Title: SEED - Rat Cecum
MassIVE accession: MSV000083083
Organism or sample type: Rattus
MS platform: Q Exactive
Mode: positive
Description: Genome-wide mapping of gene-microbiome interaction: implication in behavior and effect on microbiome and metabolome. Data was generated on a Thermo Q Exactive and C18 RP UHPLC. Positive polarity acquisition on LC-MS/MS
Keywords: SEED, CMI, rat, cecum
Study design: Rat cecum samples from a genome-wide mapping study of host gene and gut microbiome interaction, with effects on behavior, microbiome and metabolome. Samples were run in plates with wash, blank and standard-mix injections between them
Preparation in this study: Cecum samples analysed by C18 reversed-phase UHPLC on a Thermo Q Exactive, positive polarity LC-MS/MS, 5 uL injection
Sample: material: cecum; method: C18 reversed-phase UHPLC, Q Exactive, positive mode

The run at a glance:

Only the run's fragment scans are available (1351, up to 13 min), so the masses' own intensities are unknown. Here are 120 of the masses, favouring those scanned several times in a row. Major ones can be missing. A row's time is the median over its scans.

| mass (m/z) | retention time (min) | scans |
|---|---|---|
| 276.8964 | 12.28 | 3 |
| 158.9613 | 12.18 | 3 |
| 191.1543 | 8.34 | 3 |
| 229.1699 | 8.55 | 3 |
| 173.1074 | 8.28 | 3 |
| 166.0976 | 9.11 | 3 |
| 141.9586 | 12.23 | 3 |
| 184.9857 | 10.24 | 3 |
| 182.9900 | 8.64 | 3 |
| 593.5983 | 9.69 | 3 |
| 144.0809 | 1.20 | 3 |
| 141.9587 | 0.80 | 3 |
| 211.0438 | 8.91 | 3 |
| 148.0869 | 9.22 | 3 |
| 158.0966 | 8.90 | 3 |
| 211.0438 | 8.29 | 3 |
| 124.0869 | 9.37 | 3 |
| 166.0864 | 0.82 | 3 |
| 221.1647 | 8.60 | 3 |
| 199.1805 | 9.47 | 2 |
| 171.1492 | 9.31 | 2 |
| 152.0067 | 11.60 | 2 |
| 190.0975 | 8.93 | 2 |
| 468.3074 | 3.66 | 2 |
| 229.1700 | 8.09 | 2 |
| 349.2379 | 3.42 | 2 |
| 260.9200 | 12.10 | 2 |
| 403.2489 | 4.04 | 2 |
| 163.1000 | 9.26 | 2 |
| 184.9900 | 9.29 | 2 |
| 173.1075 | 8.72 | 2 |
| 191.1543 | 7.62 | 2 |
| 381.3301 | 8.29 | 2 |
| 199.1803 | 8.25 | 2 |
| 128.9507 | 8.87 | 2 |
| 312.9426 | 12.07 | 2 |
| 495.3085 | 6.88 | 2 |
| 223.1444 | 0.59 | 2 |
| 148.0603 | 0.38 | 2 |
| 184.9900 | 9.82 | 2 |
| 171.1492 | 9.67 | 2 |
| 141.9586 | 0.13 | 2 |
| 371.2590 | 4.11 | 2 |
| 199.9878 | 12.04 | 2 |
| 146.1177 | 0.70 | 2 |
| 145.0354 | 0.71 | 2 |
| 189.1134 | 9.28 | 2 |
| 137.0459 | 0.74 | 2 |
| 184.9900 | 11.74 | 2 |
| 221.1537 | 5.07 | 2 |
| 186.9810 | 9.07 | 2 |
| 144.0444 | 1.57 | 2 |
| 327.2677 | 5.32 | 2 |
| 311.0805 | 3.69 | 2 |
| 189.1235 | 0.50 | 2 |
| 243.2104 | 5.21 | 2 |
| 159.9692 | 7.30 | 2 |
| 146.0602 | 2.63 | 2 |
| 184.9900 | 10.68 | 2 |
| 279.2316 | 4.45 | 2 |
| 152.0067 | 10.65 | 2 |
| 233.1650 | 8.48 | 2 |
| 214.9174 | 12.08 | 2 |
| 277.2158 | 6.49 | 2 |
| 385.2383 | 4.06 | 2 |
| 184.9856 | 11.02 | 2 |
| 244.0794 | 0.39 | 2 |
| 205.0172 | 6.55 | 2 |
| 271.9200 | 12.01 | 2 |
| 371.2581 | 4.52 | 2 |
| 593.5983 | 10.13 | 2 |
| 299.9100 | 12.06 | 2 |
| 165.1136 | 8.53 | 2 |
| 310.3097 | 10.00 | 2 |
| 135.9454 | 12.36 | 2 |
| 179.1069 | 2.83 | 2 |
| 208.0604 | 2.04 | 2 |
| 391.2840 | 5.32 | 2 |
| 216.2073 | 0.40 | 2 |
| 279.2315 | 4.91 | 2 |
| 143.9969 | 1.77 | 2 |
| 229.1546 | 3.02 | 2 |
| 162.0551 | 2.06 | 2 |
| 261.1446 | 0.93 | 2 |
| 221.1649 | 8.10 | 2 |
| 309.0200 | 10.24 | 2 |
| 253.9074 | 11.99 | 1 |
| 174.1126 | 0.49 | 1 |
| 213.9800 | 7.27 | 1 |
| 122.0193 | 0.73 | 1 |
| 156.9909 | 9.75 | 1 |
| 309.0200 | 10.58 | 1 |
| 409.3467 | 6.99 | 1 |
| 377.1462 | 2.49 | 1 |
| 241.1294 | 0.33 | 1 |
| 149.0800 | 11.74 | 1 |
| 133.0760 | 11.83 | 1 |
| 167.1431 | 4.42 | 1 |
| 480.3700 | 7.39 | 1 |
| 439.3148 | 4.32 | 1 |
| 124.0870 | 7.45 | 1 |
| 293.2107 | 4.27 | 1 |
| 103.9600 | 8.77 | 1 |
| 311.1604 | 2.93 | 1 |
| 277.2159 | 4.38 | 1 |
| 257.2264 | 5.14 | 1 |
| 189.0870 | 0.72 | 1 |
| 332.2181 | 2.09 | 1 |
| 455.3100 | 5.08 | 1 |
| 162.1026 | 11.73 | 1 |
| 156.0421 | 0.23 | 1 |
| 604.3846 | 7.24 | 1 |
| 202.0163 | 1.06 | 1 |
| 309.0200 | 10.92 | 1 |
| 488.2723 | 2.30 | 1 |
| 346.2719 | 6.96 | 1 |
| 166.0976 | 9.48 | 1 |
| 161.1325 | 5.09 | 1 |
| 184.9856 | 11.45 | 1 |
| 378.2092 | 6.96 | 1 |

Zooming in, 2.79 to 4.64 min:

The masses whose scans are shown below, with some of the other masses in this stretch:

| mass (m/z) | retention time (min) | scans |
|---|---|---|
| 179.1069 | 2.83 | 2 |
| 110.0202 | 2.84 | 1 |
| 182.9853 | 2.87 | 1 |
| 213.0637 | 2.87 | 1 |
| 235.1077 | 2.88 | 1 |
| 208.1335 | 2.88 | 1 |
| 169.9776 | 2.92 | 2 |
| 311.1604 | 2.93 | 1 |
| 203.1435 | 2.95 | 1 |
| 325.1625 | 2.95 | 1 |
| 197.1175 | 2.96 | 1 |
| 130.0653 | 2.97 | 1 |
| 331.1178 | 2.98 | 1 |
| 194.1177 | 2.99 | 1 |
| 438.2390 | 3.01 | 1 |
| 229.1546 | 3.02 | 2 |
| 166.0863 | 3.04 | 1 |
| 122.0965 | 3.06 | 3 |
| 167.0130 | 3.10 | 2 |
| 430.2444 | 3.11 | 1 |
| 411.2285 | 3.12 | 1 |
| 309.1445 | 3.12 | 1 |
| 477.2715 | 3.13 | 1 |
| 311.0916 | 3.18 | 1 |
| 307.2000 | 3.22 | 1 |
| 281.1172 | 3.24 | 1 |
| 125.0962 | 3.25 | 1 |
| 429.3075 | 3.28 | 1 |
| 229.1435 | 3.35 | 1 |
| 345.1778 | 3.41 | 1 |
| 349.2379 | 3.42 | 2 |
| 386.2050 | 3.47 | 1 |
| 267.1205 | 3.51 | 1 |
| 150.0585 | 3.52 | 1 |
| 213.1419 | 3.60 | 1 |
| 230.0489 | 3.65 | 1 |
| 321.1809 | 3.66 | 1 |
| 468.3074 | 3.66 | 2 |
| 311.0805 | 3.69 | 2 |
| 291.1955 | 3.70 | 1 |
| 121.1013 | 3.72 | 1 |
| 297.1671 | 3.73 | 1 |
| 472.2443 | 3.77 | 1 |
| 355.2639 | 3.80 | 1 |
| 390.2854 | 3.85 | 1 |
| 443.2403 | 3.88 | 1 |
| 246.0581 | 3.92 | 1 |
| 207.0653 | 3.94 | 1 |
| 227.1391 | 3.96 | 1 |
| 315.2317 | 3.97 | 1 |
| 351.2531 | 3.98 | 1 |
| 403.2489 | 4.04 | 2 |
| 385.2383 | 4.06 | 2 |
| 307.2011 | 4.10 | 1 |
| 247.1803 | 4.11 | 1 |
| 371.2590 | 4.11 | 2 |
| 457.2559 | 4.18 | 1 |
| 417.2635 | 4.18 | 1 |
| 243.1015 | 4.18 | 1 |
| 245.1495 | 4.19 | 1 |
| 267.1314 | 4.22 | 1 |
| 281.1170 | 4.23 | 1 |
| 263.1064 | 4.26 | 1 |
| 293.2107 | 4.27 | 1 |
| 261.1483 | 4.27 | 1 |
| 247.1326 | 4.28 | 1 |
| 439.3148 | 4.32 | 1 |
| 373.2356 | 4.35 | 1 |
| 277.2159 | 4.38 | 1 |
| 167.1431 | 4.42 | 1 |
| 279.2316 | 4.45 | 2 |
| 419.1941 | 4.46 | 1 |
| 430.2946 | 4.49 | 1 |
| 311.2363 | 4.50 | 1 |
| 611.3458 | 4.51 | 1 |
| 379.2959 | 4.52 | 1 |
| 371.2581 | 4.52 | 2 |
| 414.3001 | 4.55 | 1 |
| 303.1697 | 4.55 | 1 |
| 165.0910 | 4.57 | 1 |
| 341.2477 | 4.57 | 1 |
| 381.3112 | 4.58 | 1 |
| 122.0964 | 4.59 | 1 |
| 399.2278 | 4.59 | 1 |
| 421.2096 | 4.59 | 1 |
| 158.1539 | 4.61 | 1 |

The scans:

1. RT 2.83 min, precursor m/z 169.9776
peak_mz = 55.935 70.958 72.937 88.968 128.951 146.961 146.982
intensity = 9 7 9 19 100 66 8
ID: Likely inorganic or metal-containing ion.

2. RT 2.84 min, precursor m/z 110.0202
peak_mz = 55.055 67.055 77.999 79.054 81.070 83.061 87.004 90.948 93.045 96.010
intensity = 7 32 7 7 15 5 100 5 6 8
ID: Likely inorganic or metal-containing ion. A better scan would help confirm this.

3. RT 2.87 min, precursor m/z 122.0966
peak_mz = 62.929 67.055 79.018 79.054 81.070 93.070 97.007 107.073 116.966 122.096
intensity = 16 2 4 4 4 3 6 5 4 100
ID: Tentative composition C8H12N+.

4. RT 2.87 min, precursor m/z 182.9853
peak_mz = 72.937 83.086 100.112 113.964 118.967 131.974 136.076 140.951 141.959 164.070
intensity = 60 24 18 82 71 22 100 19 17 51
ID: Likely inorganic or metal-containing ion. A better scan would help confirm this.

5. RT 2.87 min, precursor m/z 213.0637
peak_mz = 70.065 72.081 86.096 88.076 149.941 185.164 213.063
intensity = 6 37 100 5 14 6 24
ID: Ion formula C10H10N2NaO2+; adduct and structure open. This ion alone may not settle the call. Much of the strong signal is not assigned to this ion.

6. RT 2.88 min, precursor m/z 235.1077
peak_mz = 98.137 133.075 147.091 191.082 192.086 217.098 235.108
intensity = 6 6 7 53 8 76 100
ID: Tentatively 4-(2-hydroxyethyl)-6,7-dimethyl-1H-quinoxaline-2,3-dione, Cc1cc2[nH]c(=O)c(=O)n(CCO)c2cc1C (C12H14N2O3, [M+H]+).
Structure candidates for C12H14N2O3 [M+H]+, most likely first:
4-(2-hydroxyethyl)-6,7-dimethyl-1H-quinoxaline-2,3-dione, Cc1cc2[nH]c(=O)c(=O)n(CCO)c2cc1C: 0.54
something else: 0.46
Peak formulas, by exact mass:
147.091 C9H11N2+ (loss of C3H4O3)
191.082 C10H11N2O2+ (loss of C2H4O)
217.098 C12H13N2O2+ (loss of H2O)
235.108 precursor

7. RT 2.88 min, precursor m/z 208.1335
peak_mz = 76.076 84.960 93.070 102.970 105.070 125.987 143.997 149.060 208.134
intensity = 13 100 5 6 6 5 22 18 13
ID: Tentative composition C12H18NO2+. Much of the strong signal is not assigned to this ion.

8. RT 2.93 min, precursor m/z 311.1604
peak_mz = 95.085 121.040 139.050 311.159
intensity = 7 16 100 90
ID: Formula candidates: C15H23N2O5+, score 0.67. The first would be C15H22N2O5 as [M+H]+. Under C15H23N2O5+: assigned ions: 139.050 C6H7N2O2+, 121.040 C6H5N2O+, 95.085 C7H11+. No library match.

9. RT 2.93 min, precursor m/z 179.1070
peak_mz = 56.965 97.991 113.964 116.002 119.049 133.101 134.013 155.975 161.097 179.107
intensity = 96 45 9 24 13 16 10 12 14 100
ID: Ion formula C11H15O2+; adduct and structure open. A better scan would help confirm this.

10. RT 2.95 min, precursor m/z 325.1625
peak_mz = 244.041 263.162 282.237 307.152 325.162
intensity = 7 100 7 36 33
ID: Tentatively the lipid FA 15:2;O4 (C15H26O6, [M+Na]+).
Peak formulas, by exact mass:
263.162 C14H24NaO3+ (loss of CH2O3)
307.152 C15H24NaO5+ (loss of H2O)
325.162 precursor

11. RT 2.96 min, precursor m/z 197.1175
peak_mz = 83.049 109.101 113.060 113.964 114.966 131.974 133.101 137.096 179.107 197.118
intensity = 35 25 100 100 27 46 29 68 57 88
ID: Ion formula C11H17O3+; adduct and structure open.
Peak formulas, by exact mass:
83.049 C5H7O+ (loss of C6H10O2)
109.101 C8H13+ (loss of C3H4O3)
113.060 C6H9O2+ (loss of C5H8O)
133.101 C10H13+ (loss of CH2O2 + H2O)
137.096 C9H13O+ (loss of C2H4O2)
179.107 C11H15O2+ (loss of H2O)
197.118 precursor

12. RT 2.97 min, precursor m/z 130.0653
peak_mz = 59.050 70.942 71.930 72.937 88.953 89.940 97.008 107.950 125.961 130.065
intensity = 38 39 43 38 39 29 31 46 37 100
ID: Ion formula C9H8N+; adduct and structure open. This ion alone may not settle the call. Much of the strong signal is not assigned to this ion.

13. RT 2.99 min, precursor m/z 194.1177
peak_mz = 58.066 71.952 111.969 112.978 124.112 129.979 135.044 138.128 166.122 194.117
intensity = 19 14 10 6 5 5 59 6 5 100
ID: C11H16NO2+; most likely C11H16NO2 as [M]+. No structure assigned.
Structure candidates for C11H16NO2 [M]+, most likely first:
(4-carboxyphenyl)methyl-trimethylazanium, C[N+](C)(C)Cc1ccc(C(=O)O)cc1: 0.48
(3-carboxyphenyl)methyl-trimethylazanium, C[N+](C)(C)Cc1cccc(C(=O)O)c1: 0.03
something else: 0.49
Peak formulas, by exact mass:
58.066 C3H8N+ (loss of C8H8O2)
124.112 C8H14N+ (loss of C3H2O2)
135.044 C8H7O2+ (loss of C3H9N)
138.128 C9H16N+ (loss of C2O2)
166.122 C10H16NO+ (loss of CO)
194.117 precursor

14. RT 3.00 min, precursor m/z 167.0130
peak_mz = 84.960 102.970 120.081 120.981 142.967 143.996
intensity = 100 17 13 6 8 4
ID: Likely inorganic or metal-containing ion.

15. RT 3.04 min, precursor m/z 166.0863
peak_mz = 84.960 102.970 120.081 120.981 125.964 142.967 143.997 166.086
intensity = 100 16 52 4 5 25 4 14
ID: Ion formula C9H12NO2+; adduct and structure open. Much of the strong signal is not assigned to this ion.

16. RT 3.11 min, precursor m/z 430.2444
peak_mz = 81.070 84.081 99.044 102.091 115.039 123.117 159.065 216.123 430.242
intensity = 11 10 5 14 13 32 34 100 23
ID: [M+H]+ of C21H35NO8, probably COC(=O)CCC(=O)OCCN1C(C)(C)CC(OC(=O)CCC(=O)OC)CC1(C)C. Likely class: Carboxylic acids and derivatives.
Structure candidates for C21H35NO8 [M+H]+, most likely first:
COC(=O)CCC(=O)OCCN1C(C)(C)CC(OC(=O)CCC(=O)OC)CC1(C)C: 0.77
something else: 0.23
Peak formulas, by exact mass:
81.070 C6H9+
84.081 C5H10N+ tetrahydropyridinium (piperidine type)
99.044 C5H7O2+
102.091 C5H12NO+
115.039 C5H7O3+ (piece *C(=O)CCC(=O)OC)
123.117 C9H15+
159.065 C7H11O4+ (piece *CCOC(=O)CCC(=O)OC)
216.123 C10H18NO4+
430.242 precursor

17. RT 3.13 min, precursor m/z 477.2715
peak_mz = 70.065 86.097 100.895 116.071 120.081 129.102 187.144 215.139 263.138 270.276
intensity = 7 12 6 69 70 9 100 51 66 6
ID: C24H37N4O6+; most likely C24H36N4O6 as [M+H]+. No structure assigned. Likely class: Polypeptides.
Structure candidates for C24H36N4O6 [M+H]+, most likely first:
CCC(C)C(NC(=O)C(N)C(C)O)C(=O)NC(Cc1ccccc1)C(=O)N1CCCC1C(=O)O (in silico): 0.19
CC(C)CC(NC(=O)C(N)C(C)O)C(=O)NC(Cc1ccccc1)C(=O)N1CCCC1C(=O)O (in silico): 0.03
something else: 0.78
Peak formulas, by exact mass:
70.065 C4H8N+
86.097 C5H12N+
116.071 C5H10NO2+
120.081 C8H10N+
129.102 C6H13N2O+
187.144 C9H19N2O2+
215.139 C10H19N2O3+
263.138 C14H19N2O3+

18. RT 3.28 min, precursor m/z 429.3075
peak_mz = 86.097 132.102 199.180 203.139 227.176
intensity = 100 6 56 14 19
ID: C21H41N4O5+; most likely C21H40N4O5 as [M+H]+. No structure assigned. Likely class: Polypeptides.
Peak formulas, by exact mass:
86.097 C5H12N+
132.102 C6H14NO2+
199.180 C11H23N2O+
203.139 C9H19N2O3+
227.176 C12H23N2O2+

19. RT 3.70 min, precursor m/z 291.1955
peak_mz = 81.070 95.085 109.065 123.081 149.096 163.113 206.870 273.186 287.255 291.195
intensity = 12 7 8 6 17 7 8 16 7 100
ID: Ion formula C18H27O3+; adduct and structure open.
Peak formulas, by exact mass:
81.070 C6H9+
95.085 C7H11+ (loss of C11H16O3)
109.065 C7H9O+ (loss of C11H18O2)
123.081 C8H11O+ (loss of C10H16O2)
149.096 C10H13O+ (loss of C8H14O2)
273.186 C18H25O2+ (loss of H2O)
291.195 precursor

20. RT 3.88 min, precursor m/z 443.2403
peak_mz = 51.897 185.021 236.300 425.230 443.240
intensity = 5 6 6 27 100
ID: Ion formula C24H36NaO6+; adduct and structure open.
Peak formulas, by exact mass:
185.021 C9H6NaO3+
425.230 C24H34NaO5+ (loss of H2O)
443.240 precursor

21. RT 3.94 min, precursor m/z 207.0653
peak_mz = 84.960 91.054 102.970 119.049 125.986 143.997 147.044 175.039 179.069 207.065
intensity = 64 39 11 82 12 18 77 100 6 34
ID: Ion formula C11H11O4+; adduct and structure open.
Peak formulas, by exact mass:
91.054 C7H7+ (loss of C4H4O4)
119.049 C8H7O+ (loss of C3H4O3)
147.044 C9H7O2+ (loss of C2H4O2)
175.039 C10H7O3+ (loss of CH4O)
179.069 C10H11O3+ (loss of CO)
207.065 precursor

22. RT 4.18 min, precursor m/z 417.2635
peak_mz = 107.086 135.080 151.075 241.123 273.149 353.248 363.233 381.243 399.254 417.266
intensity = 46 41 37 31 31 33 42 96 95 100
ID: Ion formula C25H37O5+; adduct and structure open.
Peak formulas, by exact mass:
107.086 C8H11+
135.080 C9H11O+
151.075 C9H11O2+
241.123 C16H17O2+ (loss of C9H20O3)
273.149 C17H21O3+ (loss of C8H16O2)
353.248 C24H33O2+ (loss of CH2O2 + H2O)
363.233 C25H31O2+ (loss of 3 H2O)
381.243 C25H33O3+ (loss of 2 H2O)
399.254 C25H35O4+ (loss of H2O)
417.266 precursor

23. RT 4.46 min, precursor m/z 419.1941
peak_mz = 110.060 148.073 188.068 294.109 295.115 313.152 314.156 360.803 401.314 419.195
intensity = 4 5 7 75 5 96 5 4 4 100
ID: Tentative composition C23H28N2NaO4+.
Peak formulas, by exact mass:
110.060 C6H8NO+
148.073 C7H11NNaO+
188.068 C9H11NNaO2+
294.109 C16H17NNaO3+ (loss of C7H11NO)
313.152 C16H22N2NaO3+ (loss of C7H6O)
419.195 precursor

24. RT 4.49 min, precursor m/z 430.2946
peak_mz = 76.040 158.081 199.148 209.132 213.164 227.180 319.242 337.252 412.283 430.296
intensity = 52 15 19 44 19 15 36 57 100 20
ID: Ion formula C26H40NO4+; adduct and structure open. Likely class: Steroids and steroid derivatives.
Peak formulas, by exact mass:
76.040 C2H6NO2+
158.081 C7H12NO3+
199.148 C15H19+
209.132 C16H17+
213.164 C16H21+
227.180 C17H23+
319.242 C24H31+
337.252 C24H33O+ (loss of C2H7NO3)
412.283 C26H38NO3+ (loss of H2O)
430.296 precursor

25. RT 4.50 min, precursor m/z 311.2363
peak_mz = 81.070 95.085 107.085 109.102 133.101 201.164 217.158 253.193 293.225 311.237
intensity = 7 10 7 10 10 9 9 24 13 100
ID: Ion formula C22H31O+; adduct and structure open.
Structure candidates for C22H32O2 [M+H-H2O]+, most likely first:
CC(C=O)C1CCC2C3=CC=C4CC(O)CCC4(C)C3CCC21C: 0.29
CC#CC1(O)CCC2C3CCC4CC(=O)CCC4(C)C3CCC21C: 0.03
something else: 0.68
Peak formulas, by exact mass:
81.070 C6H9+
95.085 C7H11+
107.085 C8H11+
109.102 C8H13+
133.101 C10H13+ (loss of C12H18O)
201.164 C15H21+ (loss of C7H10O)
217.158 C15H21O+ (loss of C7H10)
311.237 precursor

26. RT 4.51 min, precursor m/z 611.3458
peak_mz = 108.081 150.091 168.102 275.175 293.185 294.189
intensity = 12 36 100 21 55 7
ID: Tentative composition C33H47N4O7+. Likely class: Tetrapyrroles and derivatives.
Peak formulas, by exact mass:
108.081 C7H10N+
150.091 C9H12NO+
168.102 C9H14NO2+
275.175 C16H23N2O2+
293.185 C16H25N2O3+

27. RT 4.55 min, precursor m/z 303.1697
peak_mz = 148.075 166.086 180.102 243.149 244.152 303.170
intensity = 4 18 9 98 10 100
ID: [M+H]+ of C17H22N2O3; a weak lead is CCC1=C(C)C(=O)NC1=Cc1[nH]c(C)c(CCC(=O)O)c1C or something close to it.
Structure candidates for C17H22N2O3 [M+H]+, most likely first:
CCC1=C(C)C(=O)NC1=Cc1[nH]c(C)c(CCC(=O)O)c1C: 0.29
CCC1=C(CC)C(=Cc2[nH]cc(CCC(=O)O)c2C)NC1=O: 0.05
CCC1=C(C)C(=O)NC1=Cc1cc(C)c(CCCC(=O)O)[nH]1: 0.04
something else: 0.62
Peak formulas, by exact mass:
148.075 C9H10NO+ (loss of C8H13NO2)
166.086 C9H12NO2+ (loss of C8H11NO)
180.102 C10H14NO2+ (loss of C7H9NO)
243.149 C15H19N2O+ (loss of C2H4O2)
303.170 precursor

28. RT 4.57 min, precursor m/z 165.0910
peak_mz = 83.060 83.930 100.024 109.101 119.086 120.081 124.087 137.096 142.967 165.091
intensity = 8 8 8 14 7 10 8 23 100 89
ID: Precursor loses CO to 137.096. Small ions: 137.096 C9H13O+, 124.087 C6H10N3+, 120.081 C8H10N+, 119.086 C9H11+, 109.101 C8H13+. Formula: undetermined. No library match.

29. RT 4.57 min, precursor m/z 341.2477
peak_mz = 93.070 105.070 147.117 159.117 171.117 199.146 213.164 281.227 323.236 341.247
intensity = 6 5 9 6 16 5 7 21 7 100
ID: Ion formula C23H33O2+; adduct and structure open. A better scan would help confirm this.
Peak formulas, by exact mass:
93.070 C7H9+
105.070 C8H9+
147.117 C11H15+ (loss of C12H18O2)
159.117 C12H15+ (loss of C11H18O2)
171.117 C13H15+ (loss of C10H18O2)
213.164 C16H21+ (loss of C7H12O2)
281.227 C21H29+ (loss of C2H4O2)
323.236 C23H31O+ (loss of H2O)
341.247 precursor

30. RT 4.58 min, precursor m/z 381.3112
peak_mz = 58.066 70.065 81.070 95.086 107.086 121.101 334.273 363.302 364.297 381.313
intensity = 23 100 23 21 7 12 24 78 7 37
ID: C22H41N2O3+; most likely C22H40N2O3 as [M+H]+. No structure assigned.
Peak formulas, by exact mass:
58.066 C3H8N+
70.065 C4H8N+
81.070 C6H9+
95.086 C7H11+
107.086 C8H11+
121.101 C9H13+
381.313 precursor

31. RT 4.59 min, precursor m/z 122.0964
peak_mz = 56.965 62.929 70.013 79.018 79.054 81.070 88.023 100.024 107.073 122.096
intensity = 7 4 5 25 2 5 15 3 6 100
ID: C8H12N+; most likely C8H11N as [M+H]+. No structure assigned.

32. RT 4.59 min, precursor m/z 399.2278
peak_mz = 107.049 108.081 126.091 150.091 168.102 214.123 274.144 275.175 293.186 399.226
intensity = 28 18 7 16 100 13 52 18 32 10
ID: C23H31N2O4+; most likely C23H30N2O4 as [M+H]+. No structure assigned.
Peak formulas, by exact mass:
107.049 C7H7O+
108.081 C7H10N+
126.091 C7H12NO+
150.091 C9H12NO+
168.102 C9H14NO2+
214.123 C14H16NO+ (loss of C9H15NO3)
274.144 C16H20NO3+ (loss of C7H11NO)
275.175 C16H23N2O2+ (loss of C7H8O2)
293.186 C16H25N2O3+ (loss of C7H6O)
399.226 precursor

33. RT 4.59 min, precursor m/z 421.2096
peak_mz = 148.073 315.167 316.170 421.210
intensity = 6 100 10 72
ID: Appears at about the same time as scan 32, and the two masses fit one molecule, C23H30N2O4, as [M+H]+ there and [M+Na]+ here. The ion is then C23H30N2NaO4+.
Peak formulas, by exact mass:
148.073 C7H11NNaO+
315.167 C16H24N2NaO3+ (loss of C7H6O)
421.210 precursor

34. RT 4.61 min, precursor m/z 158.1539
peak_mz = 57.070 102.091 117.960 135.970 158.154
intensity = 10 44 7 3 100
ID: C9H20NO+; most likely C9H19NO as [M+H]+. No structure assigned. A better scan would help confirm this.
Peak formulas, by exact mass:
57.070 C4H9+ (loss of C5H11NO)
102.091 C5H12NO+ (loss of C4H8)
158.154 precursor

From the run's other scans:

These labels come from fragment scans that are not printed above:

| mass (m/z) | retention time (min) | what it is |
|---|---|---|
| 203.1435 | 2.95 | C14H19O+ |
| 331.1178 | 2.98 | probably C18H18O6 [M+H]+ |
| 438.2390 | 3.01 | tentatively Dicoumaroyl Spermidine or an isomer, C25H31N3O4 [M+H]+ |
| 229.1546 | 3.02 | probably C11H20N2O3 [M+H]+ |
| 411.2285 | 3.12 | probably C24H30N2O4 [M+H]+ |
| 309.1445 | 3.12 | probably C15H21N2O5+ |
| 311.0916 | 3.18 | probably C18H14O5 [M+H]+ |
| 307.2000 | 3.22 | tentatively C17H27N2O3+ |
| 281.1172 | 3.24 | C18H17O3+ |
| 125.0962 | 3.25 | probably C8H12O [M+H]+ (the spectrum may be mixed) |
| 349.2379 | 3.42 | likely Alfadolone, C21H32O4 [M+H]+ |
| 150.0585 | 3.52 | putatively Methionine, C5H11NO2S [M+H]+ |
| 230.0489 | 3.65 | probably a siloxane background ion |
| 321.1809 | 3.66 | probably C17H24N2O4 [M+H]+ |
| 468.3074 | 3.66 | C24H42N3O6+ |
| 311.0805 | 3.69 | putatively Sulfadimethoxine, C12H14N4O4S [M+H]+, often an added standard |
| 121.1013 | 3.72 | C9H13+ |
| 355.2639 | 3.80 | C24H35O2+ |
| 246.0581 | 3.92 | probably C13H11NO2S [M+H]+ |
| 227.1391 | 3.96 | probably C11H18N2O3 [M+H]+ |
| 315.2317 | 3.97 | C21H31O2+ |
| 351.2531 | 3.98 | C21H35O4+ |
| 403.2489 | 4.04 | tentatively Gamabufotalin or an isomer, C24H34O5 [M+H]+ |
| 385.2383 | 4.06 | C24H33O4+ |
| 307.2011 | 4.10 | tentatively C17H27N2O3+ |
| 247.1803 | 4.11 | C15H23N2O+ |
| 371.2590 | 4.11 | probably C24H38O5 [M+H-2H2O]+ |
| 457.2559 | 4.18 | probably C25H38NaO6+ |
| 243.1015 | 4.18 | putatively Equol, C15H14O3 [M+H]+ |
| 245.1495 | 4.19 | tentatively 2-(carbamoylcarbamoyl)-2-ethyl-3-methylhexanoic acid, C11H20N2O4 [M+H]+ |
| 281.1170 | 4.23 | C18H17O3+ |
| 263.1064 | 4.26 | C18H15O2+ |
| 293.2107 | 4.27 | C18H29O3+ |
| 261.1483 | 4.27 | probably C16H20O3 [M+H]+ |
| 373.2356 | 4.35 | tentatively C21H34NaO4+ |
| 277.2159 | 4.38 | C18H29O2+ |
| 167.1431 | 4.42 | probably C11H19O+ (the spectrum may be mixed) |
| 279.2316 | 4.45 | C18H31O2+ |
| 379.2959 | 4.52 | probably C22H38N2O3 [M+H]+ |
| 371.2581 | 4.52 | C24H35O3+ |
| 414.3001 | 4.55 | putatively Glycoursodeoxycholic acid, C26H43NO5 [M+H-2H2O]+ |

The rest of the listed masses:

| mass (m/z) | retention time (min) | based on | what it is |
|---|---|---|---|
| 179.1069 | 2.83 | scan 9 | probably C11H15O2+ |
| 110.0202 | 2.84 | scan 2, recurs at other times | probably an inorganic or metal-containing ion (perhaps background, or a peak's tail) |
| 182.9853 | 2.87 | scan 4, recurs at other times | probably an inorganic or metal-containing ion (perhaps background, or a peak's tail) |
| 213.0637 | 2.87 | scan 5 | probably C10H10N2NaO2+ (the spectrum may be mixed) |
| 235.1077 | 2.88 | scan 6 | tentatively 4-(2-hydroxyethyl)-6,7-dimethyl-1H-quinoxaline-2,3-dione, C12H14N2O3 [M+H]+ |
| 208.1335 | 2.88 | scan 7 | tentatively C12H18NO2+ (the spectrum may be mixed) |
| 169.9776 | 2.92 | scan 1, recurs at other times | probably an inorganic or metal-containing ion (perhaps background, or a peak's tail) |
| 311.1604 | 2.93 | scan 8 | not assigned |
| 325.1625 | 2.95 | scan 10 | tentatively FA 15:2;O4, C15H26O6 [M+Na]+ |
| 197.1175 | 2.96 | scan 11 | C11H17O3+ |
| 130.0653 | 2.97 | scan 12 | probably C9H8N+ (the spectrum may be mixed) |
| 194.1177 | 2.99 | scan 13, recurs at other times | probably C11H16NO2 [M]+ (perhaps background, or a peak's tail) |
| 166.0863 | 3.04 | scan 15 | probably C9H12NO2+ (the spectrum may be mixed) |
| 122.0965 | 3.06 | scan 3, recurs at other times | tentatively C8H12N+ (perhaps background, or a peak's tail) |
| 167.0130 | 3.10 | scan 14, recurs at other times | probably an inorganic or metal-containing ion (perhaps background, or a peak's tail) |
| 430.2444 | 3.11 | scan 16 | likely COC(=O)CCC(=O)OCCN1C(C)(C)CC(OC(=O)CCC(=O)OC)CC1(C)C, C21H35NO8 [M+H]+, usually a lab contaminant |
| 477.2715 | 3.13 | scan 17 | probably C24H36N4O6 [M+H]+ |
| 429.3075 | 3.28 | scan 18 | probably C21H40N4O5 [M+H]+ |
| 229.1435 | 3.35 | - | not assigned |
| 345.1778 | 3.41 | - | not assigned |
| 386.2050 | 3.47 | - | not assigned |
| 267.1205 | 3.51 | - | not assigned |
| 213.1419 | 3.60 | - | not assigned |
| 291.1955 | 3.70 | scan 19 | C18H27O3+ |
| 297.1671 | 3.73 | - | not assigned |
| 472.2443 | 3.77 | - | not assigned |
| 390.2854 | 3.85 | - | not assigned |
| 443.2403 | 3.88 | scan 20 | C24H36NaO6+ |
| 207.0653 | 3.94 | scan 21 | C11H11O4+ |
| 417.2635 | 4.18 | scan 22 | C25H37O5+ |
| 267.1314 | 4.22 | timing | probably [M+Na]+ of the molecule that gives 245.1495 (C11H20N2O4) |
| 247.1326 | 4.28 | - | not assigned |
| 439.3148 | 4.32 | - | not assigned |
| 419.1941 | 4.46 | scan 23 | tentatively C23H28N2NaO4+ |
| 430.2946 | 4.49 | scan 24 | C26H40NO4+ |
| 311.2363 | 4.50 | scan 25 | C22H31O+ |
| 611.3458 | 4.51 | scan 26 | tentatively C33H47N4O7+ |
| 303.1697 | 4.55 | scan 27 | tentatively CCC1=C(C)C(=O)NC1=Cc1[nH]c(C)c(CCC(=O)O)c1C or an isomer, C17H22N2O3 [M+H]+ |
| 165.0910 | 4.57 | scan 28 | not assigned |
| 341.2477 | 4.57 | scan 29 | probably C23H33O2+ |
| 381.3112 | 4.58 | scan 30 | probably C22H40N2O3 [M+H]+ |
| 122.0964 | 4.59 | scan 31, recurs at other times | probably C8H11N [M+H]+ (perhaps background, or a peak's tail) |
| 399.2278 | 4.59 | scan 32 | probably C23H30N2O4 [M+H]+ |
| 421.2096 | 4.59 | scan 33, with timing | probably [M+Na]+ of the molecule that gives 399.2278 (C23H30N2O4) |
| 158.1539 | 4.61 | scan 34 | probably C9H19NO [M+H]+ |

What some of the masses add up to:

- At 4.19 min, 2 masses probably come from one molecule, tentatively 2-(carbamoylcarbamoyl)-2-ethyl-3-methylhexanoic acid (C11H20N2O4): 245.1495 [M+H]+ and 267.1314 [M+Na]+.
- At 4.59 min, 2 masses probably come from one molecule, C23H30N2O4: 399.2278 [M+H]+ and 421.2096 [M+Na]+.